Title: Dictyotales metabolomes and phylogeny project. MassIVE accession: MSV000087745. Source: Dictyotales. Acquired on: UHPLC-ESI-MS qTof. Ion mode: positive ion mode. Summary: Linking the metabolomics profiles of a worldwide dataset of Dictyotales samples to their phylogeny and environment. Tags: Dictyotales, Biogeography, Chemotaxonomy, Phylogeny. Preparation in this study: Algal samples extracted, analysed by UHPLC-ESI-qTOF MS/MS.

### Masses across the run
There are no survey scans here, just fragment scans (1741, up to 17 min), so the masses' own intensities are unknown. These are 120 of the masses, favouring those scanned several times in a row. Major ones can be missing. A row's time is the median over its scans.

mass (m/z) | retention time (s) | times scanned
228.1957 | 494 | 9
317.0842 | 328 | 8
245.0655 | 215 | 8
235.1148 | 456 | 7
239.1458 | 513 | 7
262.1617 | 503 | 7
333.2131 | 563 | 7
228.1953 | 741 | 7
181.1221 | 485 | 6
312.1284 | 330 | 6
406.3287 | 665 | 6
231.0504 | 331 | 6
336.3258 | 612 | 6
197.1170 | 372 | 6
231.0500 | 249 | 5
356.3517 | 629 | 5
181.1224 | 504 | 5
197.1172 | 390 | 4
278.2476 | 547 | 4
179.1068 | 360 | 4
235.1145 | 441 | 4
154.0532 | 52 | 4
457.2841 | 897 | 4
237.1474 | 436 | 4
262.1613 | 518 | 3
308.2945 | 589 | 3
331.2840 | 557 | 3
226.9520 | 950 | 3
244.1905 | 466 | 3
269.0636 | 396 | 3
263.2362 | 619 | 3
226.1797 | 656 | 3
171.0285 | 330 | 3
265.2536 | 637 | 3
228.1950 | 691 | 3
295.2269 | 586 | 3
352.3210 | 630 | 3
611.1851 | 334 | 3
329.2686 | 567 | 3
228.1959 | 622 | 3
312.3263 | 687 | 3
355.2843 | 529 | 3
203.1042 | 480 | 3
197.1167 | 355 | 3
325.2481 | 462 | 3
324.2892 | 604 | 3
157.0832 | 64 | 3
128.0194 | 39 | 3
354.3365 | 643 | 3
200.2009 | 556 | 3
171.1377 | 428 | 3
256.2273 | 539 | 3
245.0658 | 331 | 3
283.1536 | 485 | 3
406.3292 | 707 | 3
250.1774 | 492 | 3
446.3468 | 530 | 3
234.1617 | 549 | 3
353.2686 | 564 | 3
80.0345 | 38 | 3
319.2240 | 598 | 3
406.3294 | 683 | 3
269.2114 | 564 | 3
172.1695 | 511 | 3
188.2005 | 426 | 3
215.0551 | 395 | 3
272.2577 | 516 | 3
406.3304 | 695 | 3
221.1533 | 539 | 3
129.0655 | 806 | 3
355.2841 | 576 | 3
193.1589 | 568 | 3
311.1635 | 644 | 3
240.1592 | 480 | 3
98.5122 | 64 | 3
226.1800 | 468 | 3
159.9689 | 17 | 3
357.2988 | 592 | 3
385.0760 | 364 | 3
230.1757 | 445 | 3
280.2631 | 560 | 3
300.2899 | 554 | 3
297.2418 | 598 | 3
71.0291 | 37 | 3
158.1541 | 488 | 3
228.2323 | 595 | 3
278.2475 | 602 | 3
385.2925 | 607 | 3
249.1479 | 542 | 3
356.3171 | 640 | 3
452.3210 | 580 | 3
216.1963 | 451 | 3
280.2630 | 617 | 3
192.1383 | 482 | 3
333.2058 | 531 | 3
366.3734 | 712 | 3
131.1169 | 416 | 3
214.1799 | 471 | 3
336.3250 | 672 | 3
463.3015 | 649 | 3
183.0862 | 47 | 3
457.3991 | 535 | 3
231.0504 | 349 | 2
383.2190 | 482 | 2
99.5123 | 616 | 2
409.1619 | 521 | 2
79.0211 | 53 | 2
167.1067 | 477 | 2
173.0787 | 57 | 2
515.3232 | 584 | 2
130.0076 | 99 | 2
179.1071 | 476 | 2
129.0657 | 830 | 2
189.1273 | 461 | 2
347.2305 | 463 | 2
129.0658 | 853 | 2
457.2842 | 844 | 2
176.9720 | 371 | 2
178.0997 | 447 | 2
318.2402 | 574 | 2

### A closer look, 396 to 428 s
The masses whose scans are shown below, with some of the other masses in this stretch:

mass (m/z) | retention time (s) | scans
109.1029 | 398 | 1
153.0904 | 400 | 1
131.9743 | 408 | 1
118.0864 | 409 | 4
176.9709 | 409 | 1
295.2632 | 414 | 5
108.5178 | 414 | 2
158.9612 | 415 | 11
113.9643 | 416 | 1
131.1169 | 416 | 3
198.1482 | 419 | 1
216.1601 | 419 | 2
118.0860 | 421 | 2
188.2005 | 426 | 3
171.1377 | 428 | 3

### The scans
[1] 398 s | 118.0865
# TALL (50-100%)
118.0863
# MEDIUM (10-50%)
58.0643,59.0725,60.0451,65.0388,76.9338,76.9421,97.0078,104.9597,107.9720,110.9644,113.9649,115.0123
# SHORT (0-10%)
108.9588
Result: Tentative composition C5H12NO2+.

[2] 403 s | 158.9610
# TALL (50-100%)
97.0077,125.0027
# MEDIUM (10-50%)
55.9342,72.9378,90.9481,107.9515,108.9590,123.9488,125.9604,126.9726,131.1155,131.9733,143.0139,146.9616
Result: Reads as inorganic or metal-containing ion. Confidence 0.80.

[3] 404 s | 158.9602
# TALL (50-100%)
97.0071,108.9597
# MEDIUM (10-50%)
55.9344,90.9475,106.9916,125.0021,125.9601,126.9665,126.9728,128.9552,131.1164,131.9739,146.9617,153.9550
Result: Reads as inorganic or metal-containing ion. Confidence 0.80.

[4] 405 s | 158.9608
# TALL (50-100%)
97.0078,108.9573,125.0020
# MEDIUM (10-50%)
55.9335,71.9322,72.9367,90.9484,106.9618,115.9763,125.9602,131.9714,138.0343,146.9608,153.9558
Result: Reads as inorganic or metal-containing ion. Confidence 0.80.

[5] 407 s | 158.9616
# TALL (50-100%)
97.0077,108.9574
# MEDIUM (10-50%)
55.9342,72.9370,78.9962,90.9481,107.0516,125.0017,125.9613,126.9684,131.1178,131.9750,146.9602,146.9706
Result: Reads as salt cluster ion. Confidence 0.80.

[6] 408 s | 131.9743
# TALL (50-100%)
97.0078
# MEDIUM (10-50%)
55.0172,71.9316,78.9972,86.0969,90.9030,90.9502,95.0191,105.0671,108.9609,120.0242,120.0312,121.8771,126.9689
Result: Unknown.

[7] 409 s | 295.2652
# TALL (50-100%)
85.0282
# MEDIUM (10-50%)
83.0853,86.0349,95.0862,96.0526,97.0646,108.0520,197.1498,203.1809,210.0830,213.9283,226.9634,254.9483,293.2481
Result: Small ions: 95.0862 C7H11+, 85.0282 C4H5O2+, 83.0853 C6H11+.

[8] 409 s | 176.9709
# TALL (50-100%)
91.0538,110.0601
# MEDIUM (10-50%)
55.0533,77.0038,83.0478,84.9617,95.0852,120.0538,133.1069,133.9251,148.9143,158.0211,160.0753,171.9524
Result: No confident match or formula.

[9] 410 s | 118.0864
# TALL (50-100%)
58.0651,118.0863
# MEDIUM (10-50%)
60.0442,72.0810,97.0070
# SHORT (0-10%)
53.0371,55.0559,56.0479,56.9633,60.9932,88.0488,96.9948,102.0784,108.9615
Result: Composition C5H12NO2+; not identified further. Confidence 0.99.
Peak assignments:
- 58.0651 C3H8N+
- 60.0442 C2H6NO+
- 72.0810 C4H10N+
- 118.0863 C5H12NO2+ (precursor)

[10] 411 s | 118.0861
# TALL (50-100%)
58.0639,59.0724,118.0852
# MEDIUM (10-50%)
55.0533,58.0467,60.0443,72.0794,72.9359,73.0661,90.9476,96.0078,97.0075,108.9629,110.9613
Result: Composition C5H12NO2+; not identified further.

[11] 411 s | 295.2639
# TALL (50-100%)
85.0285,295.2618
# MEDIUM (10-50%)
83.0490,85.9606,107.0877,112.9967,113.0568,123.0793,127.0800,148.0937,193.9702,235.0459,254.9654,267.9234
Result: Tentative composition C19H35O2+. This scan alone may not settle the call. Much of the strong signal is not assigned to this ion.

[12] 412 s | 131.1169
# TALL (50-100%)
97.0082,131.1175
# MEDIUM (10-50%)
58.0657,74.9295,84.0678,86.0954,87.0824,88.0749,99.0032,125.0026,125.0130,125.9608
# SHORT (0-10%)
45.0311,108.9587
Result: Tentative composition C6H15N2O+. This scan alone may not settle the call. Much of the strong signal is not assigned to this ion.

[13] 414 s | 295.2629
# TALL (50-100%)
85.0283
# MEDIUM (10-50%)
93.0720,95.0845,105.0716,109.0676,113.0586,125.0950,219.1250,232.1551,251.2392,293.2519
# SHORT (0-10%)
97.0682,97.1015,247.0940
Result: Tentative composition C19H35O2+.

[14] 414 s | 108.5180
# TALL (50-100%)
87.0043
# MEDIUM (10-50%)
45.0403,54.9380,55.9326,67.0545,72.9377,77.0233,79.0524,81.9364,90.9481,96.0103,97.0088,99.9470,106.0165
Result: Unknown.

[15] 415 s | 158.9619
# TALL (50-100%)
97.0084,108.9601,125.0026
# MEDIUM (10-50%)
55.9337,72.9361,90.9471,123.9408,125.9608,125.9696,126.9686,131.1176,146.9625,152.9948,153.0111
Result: Reads as salt cluster ion. Confidence 0.80.

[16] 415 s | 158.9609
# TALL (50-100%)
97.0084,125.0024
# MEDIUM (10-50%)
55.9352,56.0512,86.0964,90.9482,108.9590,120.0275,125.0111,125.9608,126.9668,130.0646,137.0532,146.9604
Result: Reads as inorganic or metal-containing ion. Confidence 0.80.

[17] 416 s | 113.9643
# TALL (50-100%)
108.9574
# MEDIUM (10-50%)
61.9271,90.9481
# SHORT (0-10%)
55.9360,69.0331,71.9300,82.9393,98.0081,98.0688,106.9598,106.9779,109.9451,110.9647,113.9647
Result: Reads as inorganic or metal-containing ion. Confidence 0.80.

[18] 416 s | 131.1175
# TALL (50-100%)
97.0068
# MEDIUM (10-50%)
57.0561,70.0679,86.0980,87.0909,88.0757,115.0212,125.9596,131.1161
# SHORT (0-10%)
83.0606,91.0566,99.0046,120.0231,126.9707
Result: Ion C6H15N2O+, likely [M+H]+ of C6H14N2O; structure open. Much of the strong signal is not assigned to this ion.

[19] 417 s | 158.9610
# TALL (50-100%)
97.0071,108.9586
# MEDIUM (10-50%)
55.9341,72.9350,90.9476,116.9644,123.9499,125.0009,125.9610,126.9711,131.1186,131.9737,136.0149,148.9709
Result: Reads as inorganic or metal-containing ion. Confidence 0.80.

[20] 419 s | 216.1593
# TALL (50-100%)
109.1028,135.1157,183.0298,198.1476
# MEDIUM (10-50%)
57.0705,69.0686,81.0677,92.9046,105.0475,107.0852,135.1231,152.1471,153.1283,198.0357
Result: Tentative composition C11H22NO3+. Much of the strong signal is not assigned to this ion.

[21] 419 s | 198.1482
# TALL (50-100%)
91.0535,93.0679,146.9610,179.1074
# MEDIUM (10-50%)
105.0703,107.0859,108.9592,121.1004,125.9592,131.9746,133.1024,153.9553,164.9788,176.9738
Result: Composition C11H20NO2+; not identified further. Much of the strong signal is not assigned to this ion.

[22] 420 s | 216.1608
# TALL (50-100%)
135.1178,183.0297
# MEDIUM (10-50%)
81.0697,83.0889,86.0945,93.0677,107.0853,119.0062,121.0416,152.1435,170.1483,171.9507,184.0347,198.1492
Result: Small ions: 152.1435 C10H18N+, 81.0697 C6H9+.

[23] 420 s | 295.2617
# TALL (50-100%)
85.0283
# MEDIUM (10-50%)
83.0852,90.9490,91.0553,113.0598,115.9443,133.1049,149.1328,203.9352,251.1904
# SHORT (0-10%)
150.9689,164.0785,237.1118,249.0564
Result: Tentative composition C19H35O2+. This scan alone may not settle the call. Confidence 0.81.
Peak assignments:
- 83.0852 C6H11+
- 85.0283 C4H5O2+
- 113.0598 C6H9O2+
- 149.1328 C11H17+

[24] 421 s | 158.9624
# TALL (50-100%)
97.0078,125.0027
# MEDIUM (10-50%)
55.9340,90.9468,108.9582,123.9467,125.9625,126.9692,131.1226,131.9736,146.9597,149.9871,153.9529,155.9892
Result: Unassigned.

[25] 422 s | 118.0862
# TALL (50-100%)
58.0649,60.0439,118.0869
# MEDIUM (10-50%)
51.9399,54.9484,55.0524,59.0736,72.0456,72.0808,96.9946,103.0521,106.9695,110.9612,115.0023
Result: Composition C5H12NO2+; not identified further.

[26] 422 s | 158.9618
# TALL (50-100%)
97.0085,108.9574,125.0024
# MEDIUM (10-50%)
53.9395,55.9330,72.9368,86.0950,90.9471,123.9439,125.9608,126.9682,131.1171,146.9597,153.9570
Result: Reads as salt cluster ion. Confidence 0.80.

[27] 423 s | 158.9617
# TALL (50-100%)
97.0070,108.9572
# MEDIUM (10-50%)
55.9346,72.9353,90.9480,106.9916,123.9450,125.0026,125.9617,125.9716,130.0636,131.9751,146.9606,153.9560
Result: Reads as salt cluster ion. Confidence 0.80.

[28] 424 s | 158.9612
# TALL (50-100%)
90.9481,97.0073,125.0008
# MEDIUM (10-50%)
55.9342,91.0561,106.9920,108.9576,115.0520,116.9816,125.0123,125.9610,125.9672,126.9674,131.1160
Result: Reads as inorganic or metal-containing ion. This scan alone may not settle the call. Confidence 0.78.

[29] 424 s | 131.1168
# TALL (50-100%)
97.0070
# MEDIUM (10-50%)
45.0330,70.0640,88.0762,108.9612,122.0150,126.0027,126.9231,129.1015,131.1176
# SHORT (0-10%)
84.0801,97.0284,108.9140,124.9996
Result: Composition C6H15N2O+; not identified further. This scan alone may not settle the call. Much of the strong signal is not assigned to this ion.

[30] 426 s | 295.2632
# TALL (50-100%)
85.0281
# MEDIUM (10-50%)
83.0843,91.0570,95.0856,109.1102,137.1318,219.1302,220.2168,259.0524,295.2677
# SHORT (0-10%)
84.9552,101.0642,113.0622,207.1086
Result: Tentative composition C19H35O2+. Confidence 0.77.
Peak assignments:
- 85.0281 C4H5O2+
- 95.0856 C7H11+
- 137.1318 C10H17+

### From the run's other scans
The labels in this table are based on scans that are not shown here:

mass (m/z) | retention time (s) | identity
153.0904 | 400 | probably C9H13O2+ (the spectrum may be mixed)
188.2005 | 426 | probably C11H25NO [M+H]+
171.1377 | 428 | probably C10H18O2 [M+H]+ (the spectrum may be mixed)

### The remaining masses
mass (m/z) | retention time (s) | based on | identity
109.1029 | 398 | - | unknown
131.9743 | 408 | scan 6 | unknown
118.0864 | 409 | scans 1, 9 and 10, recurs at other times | tentatively C5H12NO2+ (perhaps background, or a peak's tail)
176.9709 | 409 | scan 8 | unknown
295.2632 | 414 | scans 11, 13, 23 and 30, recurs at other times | tentatively C19H35O2+ (the spectrum may be mixed) (perhaps background, or a peak's tail)
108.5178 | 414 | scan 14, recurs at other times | unknown (perhaps background, or a peak's tail)
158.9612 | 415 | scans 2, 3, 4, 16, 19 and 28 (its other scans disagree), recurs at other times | probably an inorganic or metal-containing ion (perhaps background, or a peak's tail)
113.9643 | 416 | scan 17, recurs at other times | probably an inorganic or metal-containing ion (perhaps background, or a peak's tail)
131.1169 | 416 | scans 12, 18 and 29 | probably C6H14N2O [M+H]+ (the spectrum may be mixed)
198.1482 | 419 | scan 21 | probably C11H20NO2+ (the spectrum may be mixed)
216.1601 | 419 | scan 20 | tentatively C11H22NO3+ (the spectrum may be mixed)
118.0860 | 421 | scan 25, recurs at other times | probably C5H12NO2+ (perhaps background, or a peak's tail)